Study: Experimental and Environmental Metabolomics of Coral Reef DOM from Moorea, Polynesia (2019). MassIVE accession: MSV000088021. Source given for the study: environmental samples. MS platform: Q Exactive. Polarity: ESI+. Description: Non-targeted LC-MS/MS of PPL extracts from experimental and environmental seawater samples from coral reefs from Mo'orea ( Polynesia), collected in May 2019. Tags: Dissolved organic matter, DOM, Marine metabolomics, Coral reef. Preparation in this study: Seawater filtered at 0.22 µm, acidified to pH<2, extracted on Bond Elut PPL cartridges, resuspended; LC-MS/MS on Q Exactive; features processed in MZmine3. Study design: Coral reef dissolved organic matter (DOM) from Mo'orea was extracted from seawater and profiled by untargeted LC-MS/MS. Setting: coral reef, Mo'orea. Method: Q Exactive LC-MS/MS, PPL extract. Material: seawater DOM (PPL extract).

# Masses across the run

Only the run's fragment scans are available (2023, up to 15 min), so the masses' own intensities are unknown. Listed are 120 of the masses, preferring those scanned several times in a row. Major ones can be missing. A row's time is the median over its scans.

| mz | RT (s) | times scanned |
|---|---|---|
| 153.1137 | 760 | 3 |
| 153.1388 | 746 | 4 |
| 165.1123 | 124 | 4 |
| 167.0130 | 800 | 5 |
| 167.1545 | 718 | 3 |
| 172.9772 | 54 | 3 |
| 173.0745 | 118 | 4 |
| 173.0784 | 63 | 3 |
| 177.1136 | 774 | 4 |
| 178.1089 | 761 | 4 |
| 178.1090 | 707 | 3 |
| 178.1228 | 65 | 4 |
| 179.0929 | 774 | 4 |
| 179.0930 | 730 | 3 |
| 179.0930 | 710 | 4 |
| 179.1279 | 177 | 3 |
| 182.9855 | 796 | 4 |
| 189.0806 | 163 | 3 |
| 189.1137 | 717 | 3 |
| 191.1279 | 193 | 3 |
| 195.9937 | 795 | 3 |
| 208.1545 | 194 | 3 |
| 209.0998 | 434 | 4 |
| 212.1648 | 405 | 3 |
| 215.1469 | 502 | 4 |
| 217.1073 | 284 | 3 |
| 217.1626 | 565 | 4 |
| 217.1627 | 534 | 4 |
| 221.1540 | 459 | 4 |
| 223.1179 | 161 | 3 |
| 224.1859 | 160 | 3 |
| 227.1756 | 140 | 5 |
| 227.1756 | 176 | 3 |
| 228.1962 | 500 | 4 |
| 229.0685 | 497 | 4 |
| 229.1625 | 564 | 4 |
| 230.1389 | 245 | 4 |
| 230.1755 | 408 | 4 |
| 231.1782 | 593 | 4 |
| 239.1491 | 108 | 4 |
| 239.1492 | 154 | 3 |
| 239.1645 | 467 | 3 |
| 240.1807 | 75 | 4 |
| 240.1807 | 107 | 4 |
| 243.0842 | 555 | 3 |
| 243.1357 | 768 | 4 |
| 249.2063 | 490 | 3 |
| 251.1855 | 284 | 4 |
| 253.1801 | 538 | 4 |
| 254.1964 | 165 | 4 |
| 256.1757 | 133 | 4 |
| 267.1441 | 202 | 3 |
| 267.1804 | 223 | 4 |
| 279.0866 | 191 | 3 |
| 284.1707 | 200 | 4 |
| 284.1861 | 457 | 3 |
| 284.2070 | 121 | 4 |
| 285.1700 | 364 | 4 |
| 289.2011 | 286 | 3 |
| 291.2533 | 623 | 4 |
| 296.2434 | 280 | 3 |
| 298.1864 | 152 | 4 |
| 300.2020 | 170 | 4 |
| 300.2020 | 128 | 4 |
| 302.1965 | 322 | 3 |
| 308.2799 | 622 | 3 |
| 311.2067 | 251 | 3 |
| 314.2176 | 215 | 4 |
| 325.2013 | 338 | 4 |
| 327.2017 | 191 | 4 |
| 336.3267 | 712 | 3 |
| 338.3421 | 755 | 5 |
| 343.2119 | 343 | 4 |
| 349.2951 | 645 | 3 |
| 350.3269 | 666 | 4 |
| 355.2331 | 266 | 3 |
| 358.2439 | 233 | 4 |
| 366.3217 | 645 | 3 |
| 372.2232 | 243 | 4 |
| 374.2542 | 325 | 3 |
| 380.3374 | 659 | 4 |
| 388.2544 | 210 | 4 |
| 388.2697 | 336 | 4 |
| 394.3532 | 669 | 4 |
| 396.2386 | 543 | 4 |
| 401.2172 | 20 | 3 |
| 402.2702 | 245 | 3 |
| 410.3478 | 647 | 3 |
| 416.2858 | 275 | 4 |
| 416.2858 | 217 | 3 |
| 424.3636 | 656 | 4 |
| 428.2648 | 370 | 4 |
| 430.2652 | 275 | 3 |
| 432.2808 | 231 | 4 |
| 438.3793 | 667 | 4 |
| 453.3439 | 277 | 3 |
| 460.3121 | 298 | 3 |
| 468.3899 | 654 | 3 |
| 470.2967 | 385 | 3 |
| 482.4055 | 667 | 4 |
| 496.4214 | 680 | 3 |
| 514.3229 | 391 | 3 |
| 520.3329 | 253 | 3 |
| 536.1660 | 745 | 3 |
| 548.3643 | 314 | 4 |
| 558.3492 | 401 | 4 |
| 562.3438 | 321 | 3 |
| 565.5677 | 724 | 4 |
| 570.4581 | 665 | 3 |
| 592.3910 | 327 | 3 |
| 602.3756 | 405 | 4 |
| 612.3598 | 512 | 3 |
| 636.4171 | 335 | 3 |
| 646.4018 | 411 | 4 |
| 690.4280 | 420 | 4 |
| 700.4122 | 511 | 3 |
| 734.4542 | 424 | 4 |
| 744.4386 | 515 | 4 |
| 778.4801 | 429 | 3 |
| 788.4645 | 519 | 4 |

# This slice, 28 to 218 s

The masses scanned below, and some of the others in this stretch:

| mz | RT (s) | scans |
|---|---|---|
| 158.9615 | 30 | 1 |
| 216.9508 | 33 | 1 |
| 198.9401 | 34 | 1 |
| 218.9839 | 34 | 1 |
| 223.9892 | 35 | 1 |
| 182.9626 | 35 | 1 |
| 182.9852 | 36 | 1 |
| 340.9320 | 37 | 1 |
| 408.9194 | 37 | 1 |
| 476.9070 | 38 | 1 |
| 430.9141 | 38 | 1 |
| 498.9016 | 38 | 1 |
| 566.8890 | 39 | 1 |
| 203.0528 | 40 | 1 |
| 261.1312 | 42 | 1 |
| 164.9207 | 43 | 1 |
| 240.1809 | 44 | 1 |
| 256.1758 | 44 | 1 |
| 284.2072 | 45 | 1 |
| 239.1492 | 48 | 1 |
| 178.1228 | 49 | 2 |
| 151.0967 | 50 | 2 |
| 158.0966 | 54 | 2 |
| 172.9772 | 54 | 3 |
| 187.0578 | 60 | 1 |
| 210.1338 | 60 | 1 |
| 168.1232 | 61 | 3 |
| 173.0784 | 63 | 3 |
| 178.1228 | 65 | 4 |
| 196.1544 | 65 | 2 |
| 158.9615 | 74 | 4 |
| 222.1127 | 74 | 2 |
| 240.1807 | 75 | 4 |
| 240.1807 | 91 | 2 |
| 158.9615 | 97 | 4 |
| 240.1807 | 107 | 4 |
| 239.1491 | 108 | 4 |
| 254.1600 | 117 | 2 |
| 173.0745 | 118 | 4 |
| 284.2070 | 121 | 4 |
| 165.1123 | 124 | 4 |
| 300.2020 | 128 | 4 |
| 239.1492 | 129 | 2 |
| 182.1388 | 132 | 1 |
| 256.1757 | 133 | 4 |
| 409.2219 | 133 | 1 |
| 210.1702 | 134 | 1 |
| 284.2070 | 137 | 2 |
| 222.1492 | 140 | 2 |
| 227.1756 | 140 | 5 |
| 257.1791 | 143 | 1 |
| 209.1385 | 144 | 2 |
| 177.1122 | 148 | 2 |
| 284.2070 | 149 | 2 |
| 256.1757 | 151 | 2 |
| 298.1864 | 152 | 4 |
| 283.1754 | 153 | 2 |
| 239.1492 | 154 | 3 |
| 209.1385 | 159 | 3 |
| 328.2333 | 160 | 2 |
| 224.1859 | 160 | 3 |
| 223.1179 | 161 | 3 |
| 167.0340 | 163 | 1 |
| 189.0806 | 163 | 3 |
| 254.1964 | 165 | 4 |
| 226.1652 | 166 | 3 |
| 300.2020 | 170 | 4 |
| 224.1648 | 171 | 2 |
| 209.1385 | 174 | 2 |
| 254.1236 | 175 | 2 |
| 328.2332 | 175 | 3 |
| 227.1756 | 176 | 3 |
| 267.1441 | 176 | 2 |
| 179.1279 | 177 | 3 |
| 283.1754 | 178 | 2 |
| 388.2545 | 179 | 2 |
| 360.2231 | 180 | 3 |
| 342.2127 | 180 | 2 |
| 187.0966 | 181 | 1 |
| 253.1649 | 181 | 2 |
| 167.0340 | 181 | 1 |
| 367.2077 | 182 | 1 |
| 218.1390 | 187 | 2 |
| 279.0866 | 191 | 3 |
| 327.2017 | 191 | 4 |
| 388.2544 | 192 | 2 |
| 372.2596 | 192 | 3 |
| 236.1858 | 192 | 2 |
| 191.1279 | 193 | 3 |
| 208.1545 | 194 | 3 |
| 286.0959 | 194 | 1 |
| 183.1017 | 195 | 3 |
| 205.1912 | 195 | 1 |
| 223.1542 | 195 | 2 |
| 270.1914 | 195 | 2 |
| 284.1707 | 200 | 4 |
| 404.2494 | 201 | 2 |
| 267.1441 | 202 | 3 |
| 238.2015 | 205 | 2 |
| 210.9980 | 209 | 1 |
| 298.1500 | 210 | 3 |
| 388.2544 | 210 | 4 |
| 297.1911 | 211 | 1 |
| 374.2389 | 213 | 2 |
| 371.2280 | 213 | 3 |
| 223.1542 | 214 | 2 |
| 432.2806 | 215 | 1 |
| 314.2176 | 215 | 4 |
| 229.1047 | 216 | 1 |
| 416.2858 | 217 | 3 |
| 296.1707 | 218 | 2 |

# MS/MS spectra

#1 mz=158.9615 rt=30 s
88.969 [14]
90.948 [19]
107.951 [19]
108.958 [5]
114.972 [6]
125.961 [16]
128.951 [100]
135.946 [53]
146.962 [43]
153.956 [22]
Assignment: Reads as salt cluster ion. Estimated probability 0.80.

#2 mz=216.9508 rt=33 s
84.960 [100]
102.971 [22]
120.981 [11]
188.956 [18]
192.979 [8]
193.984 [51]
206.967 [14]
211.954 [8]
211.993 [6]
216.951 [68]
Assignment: Reads as inorganic or metal-containing ion. A better scan would help confirm this. Estimated probability 0.78.

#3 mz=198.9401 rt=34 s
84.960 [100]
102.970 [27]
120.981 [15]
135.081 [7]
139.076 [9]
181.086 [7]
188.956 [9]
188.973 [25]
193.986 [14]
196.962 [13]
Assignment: Probably not a sample metabolite as such: calcium adduct ion, CaCH3O9+. Estimated probability 0.65.

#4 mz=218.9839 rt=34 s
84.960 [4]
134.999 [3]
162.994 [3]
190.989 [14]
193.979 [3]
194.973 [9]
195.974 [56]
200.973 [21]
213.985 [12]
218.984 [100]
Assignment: Reads as inorganic or metal-containing ion. Estimated probability 0.80.

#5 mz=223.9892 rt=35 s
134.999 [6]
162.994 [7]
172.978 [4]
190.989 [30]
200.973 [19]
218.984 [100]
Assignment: Reads as metal adduct ion. Estimated probability 0.58.

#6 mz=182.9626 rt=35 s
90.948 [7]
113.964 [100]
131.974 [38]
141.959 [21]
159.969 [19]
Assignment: Reads as inorganic or metal-containing ion. Estimated probability 0.80.

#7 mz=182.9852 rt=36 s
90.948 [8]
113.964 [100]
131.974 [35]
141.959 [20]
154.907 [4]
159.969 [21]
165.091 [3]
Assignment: Probably not a sample metabolite as such: iron adduct ion, FeC5H7N2O2+. A better scan would help confirm this. Estimated probability 0.92.

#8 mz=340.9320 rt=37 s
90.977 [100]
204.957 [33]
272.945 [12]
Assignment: Reads as inorganic or metal-containing ion. Estimated probability 0.80.

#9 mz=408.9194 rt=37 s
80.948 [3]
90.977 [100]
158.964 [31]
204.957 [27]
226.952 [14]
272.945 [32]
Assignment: Reads as inorganic or metal-containing ion. Estimated probability 0.80.

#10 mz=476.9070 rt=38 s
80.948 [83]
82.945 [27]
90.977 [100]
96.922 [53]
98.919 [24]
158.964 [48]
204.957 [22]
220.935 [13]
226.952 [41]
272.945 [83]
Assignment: Reads as inorganic or metal-containing ion. Estimated probability 0.80.

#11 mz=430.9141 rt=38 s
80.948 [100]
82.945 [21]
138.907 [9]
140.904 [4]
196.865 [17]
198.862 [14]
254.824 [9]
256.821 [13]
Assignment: Reads as salt cluster ion. Estimated probability 0.80.

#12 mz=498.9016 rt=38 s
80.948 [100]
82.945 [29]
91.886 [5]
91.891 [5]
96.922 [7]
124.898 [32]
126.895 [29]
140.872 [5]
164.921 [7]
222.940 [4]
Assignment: Reads as salt cluster ion. A better scan would help confirm this. Estimated probability 0.78.

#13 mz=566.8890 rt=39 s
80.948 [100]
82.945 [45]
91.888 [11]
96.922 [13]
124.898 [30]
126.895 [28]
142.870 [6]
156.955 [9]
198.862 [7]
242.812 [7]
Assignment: Reads as salt cluster ion. Estimated probability 0.80.

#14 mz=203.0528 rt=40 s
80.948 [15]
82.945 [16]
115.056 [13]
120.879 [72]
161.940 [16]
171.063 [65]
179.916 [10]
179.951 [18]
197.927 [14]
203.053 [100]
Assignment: Ion formula probably C6H12NaO6+. A better scan would help confirm this.

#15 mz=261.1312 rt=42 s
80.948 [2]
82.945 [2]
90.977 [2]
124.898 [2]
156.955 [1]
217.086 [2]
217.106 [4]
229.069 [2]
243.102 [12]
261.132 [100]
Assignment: Ion formula probably C10H22NaO6+.

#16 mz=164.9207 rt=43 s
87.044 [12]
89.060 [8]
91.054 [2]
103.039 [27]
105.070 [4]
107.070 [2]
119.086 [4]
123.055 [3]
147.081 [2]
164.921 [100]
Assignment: No annotation.

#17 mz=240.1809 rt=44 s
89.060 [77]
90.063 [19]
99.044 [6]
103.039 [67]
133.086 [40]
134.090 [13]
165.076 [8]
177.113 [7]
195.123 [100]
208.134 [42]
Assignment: [M+NH4]+ of C10H22O5; best candidate, uncertain: 3,6,9,12-Tetraoxatetradecan-1-ol, CCOCCOCCOCCOCCO. Estimated probability 0.68. Class: Organooxygen compounds.
Possible structures for C10H22O5 [M+NH4]+ (probability):
  3,6,9,12-Tetraoxatetradecan-1-ol, CCOCCOCCOCCOCCO, p=68%
  none of these, p=32%
Fragment ions:
  89.060 C4H9O2+
  99.044 C5H7O2+
  103.039 C4H7O3+
  177.113 C8H17O4+
  195.123 C8H19O5+ (loss of C2H7N)

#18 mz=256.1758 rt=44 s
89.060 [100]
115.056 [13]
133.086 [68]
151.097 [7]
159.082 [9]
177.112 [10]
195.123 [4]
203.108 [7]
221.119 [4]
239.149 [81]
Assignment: Best structure, with high confidence: pentaethylene glycol, OCCOCCOCCOCCOCCO (C10H22O6, [M+NH4]+). Estimated probability 0.91. Class: Organooxygen compounds.
Possible structures for C10H22O6 [M+NH4]+ (probability):
  pentaethylene glycol, OCCOCCOCCOCCOCCO, p=91%
  none of these, p=9%
Fragment ions:
  89.060 C4H9O2+ (piece *CCOCCO)
  133.086 C6H13O3+ (piece *CCOCCOCCO)
  151.097 C6H15O4+ (piece *OCCOCCOCCO)
  177.112 C8H17O4+ (piece *CCOCCOCCOCCO)
  195.123 C8H19O5+ (piece *OCCOCCOCCOCCO)
  239.149 C10H23O6+ (loss of NH3)

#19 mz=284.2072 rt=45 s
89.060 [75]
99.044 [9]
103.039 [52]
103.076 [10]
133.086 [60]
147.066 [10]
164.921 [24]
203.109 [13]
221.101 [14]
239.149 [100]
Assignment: C12H30NO6+; most likely C12H26O6 as [M+NH4]+. No structure assigned. Estimated probability 0.81.
Fragment ions:
  89.060 C4H9O2+
  99.044 C5H7O2+
  103.039 C4H7O3+
  103.076 C5H11O2+
  133.086 C6H13O3+
  147.066 C6H11O4+
  239.149 C10H23O6+ (loss of C2H7N)

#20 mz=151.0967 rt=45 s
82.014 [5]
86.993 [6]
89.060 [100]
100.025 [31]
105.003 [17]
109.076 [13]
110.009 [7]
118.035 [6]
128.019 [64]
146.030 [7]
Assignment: [M+H]+ of C6H14O4, probably Triethylene glycol, OCCOCCOCCO.

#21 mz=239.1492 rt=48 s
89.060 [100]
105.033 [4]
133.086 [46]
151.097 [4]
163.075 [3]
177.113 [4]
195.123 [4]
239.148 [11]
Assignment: Elutes with scan 18, and together they fit one molecule, C10H22O6, as [M+NH4]+ there and [M+H]+ here. [M+H]+ of C10H22O6, probably pentaethylene glycol, OCCOCCOCCOCCOCCO. Estimated probability 0.81. Class: Organooxygen compounds.
Possible structures for C10H22O6 [M+H]+ (probability):
  pentaethylene glycol, OCCOCCOCCOCCOCCO, p=81%
  none of these, p=19%
Fragment ions:
  89.060 C4H9O2+ (piece *CCOCCO)
  105.033 C7H5O+
  133.086 C6H13O3+ (piece *CCOCCOCCO)
  177.113 C8H17O4+ (piece *CCOCCOCCOCCO)
  239.148 C10H23O6+ (precursor)

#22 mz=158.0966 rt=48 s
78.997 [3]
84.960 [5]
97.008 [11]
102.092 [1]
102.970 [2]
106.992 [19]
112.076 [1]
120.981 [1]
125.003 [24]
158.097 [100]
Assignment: Ion formula probably C11H12N+. The call may need more than this one scan.

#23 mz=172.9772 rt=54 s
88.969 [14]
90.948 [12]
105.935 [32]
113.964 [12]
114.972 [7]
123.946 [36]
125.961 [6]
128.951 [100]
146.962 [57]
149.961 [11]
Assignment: Reads as inorganic or metal-containing ion. Estimated probability 0.80.

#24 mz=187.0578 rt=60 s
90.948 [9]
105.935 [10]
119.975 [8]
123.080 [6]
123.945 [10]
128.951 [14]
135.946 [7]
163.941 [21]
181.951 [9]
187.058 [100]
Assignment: Ion formula probably C6H12NaO5+. A better scan would help confirm this.

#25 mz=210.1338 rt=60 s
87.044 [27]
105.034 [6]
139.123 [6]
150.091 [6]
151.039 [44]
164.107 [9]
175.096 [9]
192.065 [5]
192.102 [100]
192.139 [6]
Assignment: Ion formula C8H20NO5+; adduct and structure open. A better scan would help confirm this.

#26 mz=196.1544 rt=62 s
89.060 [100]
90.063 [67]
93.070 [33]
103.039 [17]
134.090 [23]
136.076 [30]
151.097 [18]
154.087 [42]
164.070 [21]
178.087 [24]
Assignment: Ion formula probably C8H22NO4+. A better scan would help confirm this.

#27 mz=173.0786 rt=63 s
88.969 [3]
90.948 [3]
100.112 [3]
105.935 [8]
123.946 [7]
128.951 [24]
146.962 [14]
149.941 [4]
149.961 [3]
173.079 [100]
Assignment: Ion formula probably C6H14NaO4+. A better scan would help confirm this.

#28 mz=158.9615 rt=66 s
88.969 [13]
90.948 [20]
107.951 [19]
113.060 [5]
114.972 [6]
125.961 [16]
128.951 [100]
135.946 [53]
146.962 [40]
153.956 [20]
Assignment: Reads as salt cluster ion. Estimated probability 0.80.

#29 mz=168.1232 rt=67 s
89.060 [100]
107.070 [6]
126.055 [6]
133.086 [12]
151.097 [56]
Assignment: [M+NH4]+ of C6H14O4, probably Triethylene glycol, OCCOCCOCCO. Estimated probability 0.81. Class: Organooxygen compounds.
Possible structures for C6H14O4 [M+NH4]+ (probability):
  Triethylene glycol, OCCOCCOCCO, p=81%
  none of these, p=19%
Fragment ions:
  89.060 C4H9O2+ (piece *CCOCCO)
  107.070 C4H11O3+ (piece *OCCOCCO)
  133.086 C6H13O3+ (loss of H2O + NH3)
  151.097 C6H15O4+ (loss of NH3)

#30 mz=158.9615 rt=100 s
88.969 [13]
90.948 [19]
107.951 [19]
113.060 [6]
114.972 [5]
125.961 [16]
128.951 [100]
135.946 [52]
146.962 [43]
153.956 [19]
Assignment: Reads as salt cluster ion. Estimated probability 0.80.

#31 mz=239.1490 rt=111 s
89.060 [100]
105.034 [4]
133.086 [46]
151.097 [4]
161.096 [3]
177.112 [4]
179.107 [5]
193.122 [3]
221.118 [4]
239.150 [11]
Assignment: [M+H]+ of C10H22O6, probably pentaethylene glycol, OCCOCCOCCOCCOCCO. Estimated probability 0.87. Class: Organooxygen compounds.
Possible structures for C10H22O6 [M+H]+ (probability):
  pentaethylene glycol, OCCOCCOCCOCCOCCO, p=87%
  none of these, p=13%
Fragment ions:
  89.060 C4H9O2+ (piece *CCOCCO)
  133.086 C6H13O3+ (piece *CCOCCOCCO)
  177.112 C8H17O4+ (piece *CCOCCOCCOCCO)
  239.150 C10H23O6+ (precursor)

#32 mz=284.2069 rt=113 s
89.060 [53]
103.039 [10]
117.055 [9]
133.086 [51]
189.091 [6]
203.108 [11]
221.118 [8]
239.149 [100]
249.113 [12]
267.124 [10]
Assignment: [M+NH4]+ of C12H26O6; best candidate, uncertain: 3,6,9,12,15-Pentaoxaheptadecan-1-ol, CCOCCOCCOCCOCCOCCO. Estimated probability 0.52. Class: Organooxygen compounds.
Possible structures for C12H26O6 [M+NH4]+ (probability):
  3,6,9,12,15-Pentaoxaheptadecan-1-ol, CCOCCOCCOCCOCCOCCO, p=52%
  none of these, p=48%
Fragment ions:
  89.060 C4H9O2+
  103.039 C4H7O3+
  117.055 C5H9O3+
  133.086 C6H13O3+
  239.149 C10H23O6+ (loss of C2H7N)

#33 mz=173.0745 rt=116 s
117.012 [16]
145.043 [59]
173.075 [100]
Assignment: C7H13N2OS+; most likely C7H12N2OS as [M+H]+. No structure assigned. Estimated probability 0.85.
Fragment ions:
  117.012 C3H5N2OS+ (loss of C4H8)
  145.043 C5H9N2OS+ (loss of C2H4)
  173.075 C7H13N2OS+ (precursor)

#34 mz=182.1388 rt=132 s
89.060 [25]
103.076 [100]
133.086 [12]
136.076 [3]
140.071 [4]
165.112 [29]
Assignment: [M+NH4]+ of C7H16O4, probably Triethylene glycol monomethyl ether, COCCOCCOCCO. Estimated probability 0.80. Class: Organooxygen compounds.
Possible structures for C7H16O4 [M+NH4]+ (probability):
  Triethylene glycol monomethyl ether, COCCOCCOCCO, p=80%
  none of these, p=20%
Fragment ions:
  89.060 C4H9O2+
  103.076 C5H11O2+ (piece *CCOCCOC)
  133.086 C6H13O3+
  165.112 C7H17O4+ (loss of NH3)

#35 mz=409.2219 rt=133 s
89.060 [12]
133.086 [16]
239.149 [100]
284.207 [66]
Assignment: By mass alone: 133.086 C6H13O3+, 89.060 C4H9O2+. Commonly read as 133.086 (polyethylene glycol unit), though other structures fit.

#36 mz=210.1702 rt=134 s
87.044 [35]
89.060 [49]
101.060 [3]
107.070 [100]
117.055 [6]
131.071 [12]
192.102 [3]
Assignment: Ion formula probably C9H24NO4+. Estimated probability 0.68.
Fragment ions:
  87.044 C4H7O2+
  89.060 C4H9O2+
  107.070 C4H11O3+

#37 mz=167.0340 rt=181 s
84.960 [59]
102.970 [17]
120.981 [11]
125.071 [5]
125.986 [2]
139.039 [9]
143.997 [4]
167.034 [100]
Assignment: Probably not a sample metabolite as such: calcium adduct ion, CaC3H10N3ONa+. Estimated probability 0.67.

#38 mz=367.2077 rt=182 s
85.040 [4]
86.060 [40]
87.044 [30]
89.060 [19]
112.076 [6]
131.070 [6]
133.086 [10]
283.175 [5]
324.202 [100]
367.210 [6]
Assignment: Ranked ion formulas (unconfirmed): C15H31N2O8+ 0.37. Mass differences fit HNCO to 324.202. By mass alone: 133.086 C6H13O3+, 131.070 C6H11O3+, 112.076 C6H10NO+, 89.060 C4H9O2+, 87.044 C4H7O2+, 86.060 C4H8NO+. Commonly read as 89.060 (polyethylene glycol unit), though other structures fit.

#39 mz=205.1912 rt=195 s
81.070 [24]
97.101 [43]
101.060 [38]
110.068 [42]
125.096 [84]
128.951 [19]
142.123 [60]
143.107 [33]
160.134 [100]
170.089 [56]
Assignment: Ion formula C10H25N2O2+; adduct and structure open.

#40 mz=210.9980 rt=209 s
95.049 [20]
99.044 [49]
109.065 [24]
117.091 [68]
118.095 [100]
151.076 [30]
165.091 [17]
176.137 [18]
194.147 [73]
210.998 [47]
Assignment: No confident match or formula.

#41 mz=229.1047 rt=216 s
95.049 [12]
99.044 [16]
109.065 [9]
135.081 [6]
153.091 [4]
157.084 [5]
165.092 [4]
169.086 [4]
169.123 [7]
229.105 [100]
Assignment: Ion formula probably C9H18NaO5+. The call may need more than this one scan. Estimated probability 0.68.
Fragment ions:
  95.049 C6H7O+
  99.044 C5H7O2+
  109.065 C7H9O+
  135.081 C9H11O+
  153.091 C9H13O2+
  157.084 C6H14NaO3+ (loss of C3H4O2)
  169.086 C9H13O3+
  229.105 C9H18NaO5+ (precursor)

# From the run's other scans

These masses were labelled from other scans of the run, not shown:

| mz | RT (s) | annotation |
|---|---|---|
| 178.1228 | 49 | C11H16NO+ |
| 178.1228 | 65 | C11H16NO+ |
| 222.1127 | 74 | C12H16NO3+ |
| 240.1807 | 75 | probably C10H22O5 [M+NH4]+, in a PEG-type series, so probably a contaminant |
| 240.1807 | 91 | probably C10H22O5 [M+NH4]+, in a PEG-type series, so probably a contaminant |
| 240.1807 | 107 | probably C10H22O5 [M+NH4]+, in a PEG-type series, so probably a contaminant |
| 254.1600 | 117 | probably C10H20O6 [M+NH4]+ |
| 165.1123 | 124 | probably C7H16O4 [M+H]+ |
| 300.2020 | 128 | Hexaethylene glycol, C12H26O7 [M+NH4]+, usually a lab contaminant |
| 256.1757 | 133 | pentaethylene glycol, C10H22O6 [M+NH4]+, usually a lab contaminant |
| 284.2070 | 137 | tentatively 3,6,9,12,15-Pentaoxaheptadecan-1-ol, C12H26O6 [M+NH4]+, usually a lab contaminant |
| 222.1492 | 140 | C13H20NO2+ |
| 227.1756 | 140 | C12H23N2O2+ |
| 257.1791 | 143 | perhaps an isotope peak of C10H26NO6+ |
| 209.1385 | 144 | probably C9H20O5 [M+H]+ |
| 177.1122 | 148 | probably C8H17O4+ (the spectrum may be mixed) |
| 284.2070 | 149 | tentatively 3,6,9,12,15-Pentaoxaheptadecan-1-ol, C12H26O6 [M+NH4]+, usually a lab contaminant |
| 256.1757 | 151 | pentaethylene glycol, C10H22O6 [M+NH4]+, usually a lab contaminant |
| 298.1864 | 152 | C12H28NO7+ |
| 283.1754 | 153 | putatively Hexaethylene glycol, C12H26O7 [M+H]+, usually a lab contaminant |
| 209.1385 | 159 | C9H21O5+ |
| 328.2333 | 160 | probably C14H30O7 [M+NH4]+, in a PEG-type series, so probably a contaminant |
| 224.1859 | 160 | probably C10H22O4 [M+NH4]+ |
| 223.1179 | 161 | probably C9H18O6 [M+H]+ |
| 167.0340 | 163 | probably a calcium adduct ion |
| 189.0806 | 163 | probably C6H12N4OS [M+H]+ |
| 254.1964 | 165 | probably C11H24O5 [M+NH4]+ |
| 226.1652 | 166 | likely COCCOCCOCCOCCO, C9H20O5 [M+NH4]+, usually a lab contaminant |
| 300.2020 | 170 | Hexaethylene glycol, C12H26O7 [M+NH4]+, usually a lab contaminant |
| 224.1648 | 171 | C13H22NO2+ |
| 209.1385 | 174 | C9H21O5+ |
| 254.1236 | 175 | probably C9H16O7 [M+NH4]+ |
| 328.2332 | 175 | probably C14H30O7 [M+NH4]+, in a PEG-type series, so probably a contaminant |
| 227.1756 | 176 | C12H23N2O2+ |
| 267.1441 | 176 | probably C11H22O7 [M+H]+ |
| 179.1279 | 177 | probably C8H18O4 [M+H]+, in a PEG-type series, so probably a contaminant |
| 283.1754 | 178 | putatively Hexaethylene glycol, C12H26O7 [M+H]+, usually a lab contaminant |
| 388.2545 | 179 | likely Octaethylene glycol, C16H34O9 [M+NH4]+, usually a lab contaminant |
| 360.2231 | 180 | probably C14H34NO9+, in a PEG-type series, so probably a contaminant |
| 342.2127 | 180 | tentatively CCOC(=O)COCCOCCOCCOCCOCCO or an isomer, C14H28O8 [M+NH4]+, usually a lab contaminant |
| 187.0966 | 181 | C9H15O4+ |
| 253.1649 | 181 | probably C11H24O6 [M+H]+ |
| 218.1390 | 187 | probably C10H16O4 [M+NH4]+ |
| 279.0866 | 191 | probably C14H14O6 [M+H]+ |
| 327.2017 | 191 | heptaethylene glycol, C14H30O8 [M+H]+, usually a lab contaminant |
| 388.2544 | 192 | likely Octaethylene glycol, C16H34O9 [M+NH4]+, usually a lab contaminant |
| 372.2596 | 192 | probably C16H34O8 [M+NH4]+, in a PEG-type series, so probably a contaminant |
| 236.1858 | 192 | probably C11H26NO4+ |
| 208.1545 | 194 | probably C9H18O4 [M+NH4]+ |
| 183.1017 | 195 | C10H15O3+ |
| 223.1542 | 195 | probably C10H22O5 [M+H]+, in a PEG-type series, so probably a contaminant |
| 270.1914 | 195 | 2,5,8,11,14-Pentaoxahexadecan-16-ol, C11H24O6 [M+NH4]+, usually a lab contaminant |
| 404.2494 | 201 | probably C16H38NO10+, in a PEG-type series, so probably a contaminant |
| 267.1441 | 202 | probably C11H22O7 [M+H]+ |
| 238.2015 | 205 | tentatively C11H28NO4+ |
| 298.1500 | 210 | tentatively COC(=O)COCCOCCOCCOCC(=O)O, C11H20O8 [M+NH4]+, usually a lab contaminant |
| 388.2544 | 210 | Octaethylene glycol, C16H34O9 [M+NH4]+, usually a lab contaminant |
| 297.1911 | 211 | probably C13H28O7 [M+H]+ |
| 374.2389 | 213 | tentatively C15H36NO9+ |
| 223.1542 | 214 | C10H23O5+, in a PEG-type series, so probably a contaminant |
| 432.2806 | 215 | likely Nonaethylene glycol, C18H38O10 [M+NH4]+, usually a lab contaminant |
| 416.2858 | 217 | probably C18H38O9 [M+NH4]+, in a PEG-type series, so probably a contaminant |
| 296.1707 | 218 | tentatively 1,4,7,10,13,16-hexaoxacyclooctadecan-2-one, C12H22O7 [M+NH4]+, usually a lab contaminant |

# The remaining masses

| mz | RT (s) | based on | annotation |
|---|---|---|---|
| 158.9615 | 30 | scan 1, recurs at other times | probably a salt cluster ion (perhaps background, or a peak's tail) |
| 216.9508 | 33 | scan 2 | probably an inorganic or metal-containing ion |
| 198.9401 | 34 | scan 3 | probably a calcium adduct ion |
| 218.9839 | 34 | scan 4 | probably an inorganic or metal-containing ion |
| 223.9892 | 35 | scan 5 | probably a metal adduct ion |
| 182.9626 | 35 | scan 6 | probably an inorganic or metal-containing ion |
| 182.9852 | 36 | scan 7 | probably an iron adduct ion |
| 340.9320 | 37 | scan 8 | probably an inorganic or metal-containing ion |
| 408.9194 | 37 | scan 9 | probably an inorganic or metal-containing ion |
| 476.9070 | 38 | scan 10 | probably an inorganic or metal-containing ion |
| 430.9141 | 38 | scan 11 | probably a salt cluster ion |
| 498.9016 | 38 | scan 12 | probably a salt cluster ion |
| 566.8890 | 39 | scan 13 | probably a salt cluster ion |
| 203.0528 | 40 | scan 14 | tentatively C6H12NaO6+ |
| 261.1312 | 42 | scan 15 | tentatively C10H22NaO6+ |
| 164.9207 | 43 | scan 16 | not assigned |
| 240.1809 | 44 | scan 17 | tentatively 3,6,9,12-Tetraoxatetradecan-1-ol, C10H22O5 [M+NH4]+, usually a lab contaminant |
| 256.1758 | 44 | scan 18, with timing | probably [M+NH4]+ of the molecule that gives 239.1492 (likely pentaethylene glycol), usually a lab contaminant |
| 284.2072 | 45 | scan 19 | probably C12H26O6 [M+NH4]+, in a PEG-type series, so probably a contaminant |
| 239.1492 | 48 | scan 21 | likely pentaethylene glycol, C10H22O6 [M+H]+, usually a lab contaminant |
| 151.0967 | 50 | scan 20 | likely Triethylene glycol, C6H14O4 [M+H]+, usually a lab contaminant |
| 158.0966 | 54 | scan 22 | tentatively C11H12N+ |
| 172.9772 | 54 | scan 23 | probably an inorganic or metal-containing ion |
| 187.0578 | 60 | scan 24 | tentatively C6H12NaO5+ |
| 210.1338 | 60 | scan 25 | probably C8H20NO5+ |
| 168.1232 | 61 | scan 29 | likely Triethylene glycol, C6H14O4 [M+NH4]+, usually a lab contaminant |
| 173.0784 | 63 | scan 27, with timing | probably [M+Na]+ of the molecule that gives 168.1232 (likely Triethylene glycol), usually a lab contaminant |
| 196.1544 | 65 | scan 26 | tentatively C8H22NO4+, in a PEG-type series, so probably a contaminant |
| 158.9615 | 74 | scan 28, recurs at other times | probably a salt cluster ion (perhaps background, or a peak's tail) |
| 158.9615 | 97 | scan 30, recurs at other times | probably a salt cluster ion (perhaps background, or a peak's tail) |
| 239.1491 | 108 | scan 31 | likely pentaethylene glycol, C10H22O6 [M+H]+, usually a lab contaminant |
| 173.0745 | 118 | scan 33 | probably C7H12N2OS [M+H]+ |
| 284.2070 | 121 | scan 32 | tentatively 3,6,9,12,15-Pentaoxaheptadecan-1-ol, C12H26O6 [M+NH4]+, usually a lab contaminant |
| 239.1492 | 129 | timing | probably [M+H]+ of the molecule that gives 256.1757 (pentaethylene glycol), usually a lab contaminant |
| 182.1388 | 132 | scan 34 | likely Triethylene glycol monomethyl ether, C7H16O4 [M+NH4]+, usually a lab contaminant |
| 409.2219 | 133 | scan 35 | not assigned |
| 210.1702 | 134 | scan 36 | tentatively C9H24NO4+ |
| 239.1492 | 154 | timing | probably [M+H]+ of the molecule that gives 256.1757 (pentaethylene glycol), usually a lab contaminant |
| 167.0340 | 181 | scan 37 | probably a calcium adduct ion |
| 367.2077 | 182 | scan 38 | not assigned |
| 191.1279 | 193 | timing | probably [M+H]+ of the molecule that gives 208.1545 (C9H18O4) |
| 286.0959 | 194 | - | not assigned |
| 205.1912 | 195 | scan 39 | probably C10H25N2O2+ |
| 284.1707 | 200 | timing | probably [M+NH4]+ of the molecule that gives 267.1441 (C11H22O7) |
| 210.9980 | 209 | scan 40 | not assigned |
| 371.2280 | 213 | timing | probably [M+H]+ of the molecule that gives 388.2544 (Octaethylene glycol), usually a lab contaminant |
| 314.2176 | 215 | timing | probably [M+NH4]+ of the molecule that gives 297.1911 (C13H28O7) |
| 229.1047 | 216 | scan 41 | tentatively C9H18NaO5+ |

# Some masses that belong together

- At 48 s, 2 masses probably come from one molecule, likely pentaethylene glycol (C10H22O6), usually a lab contaminant: 239.1492 [M+H]+ and 256.1758 [M+NH4]+.
- At 61 s, 2 masses probably come from one molecule, likely Triethylene glycol (C6H14O4), usually a lab contaminant: 168.1232 [M+NH4]+ and 173.0784 [M+Na]+.
- At 133 s, 2 masses probably come from one molecule, pentaethylene glycol (C10H22O6), usually a lab contaminant: 256.1757 [M+NH4]+ and 239.1492 [M+H]+.
- At 151 s, 2 masses probably come from one molecule, pentaethylene glycol (C10H22O6), usually a lab contaminant: 256.1757 [M+NH4]+ and 239.1492 [M+H]+.
- At 194 s, 2 masses probably come from one molecule, C9H18O4: 208.1545 [M+NH4]+ and 191.1279 [M+H]+.
- At 202 s, 2 masses probably come from one molecule, C11H22O7: 267.1441 [M+H]+ and 284.1707 [M+NH4]+.
- At 210 s, 2 masses probably come from one molecule, Octaethylene glycol (C16H34O9), usually a lab contaminant: 388.2544 [M+NH4]+ and 371.2280 [M+H]+.
- At 211 s, 2 masses probably come from one molecule, C13H28O7: 297.1911 [M+H]+ and 314.2176 [M+NH4]+.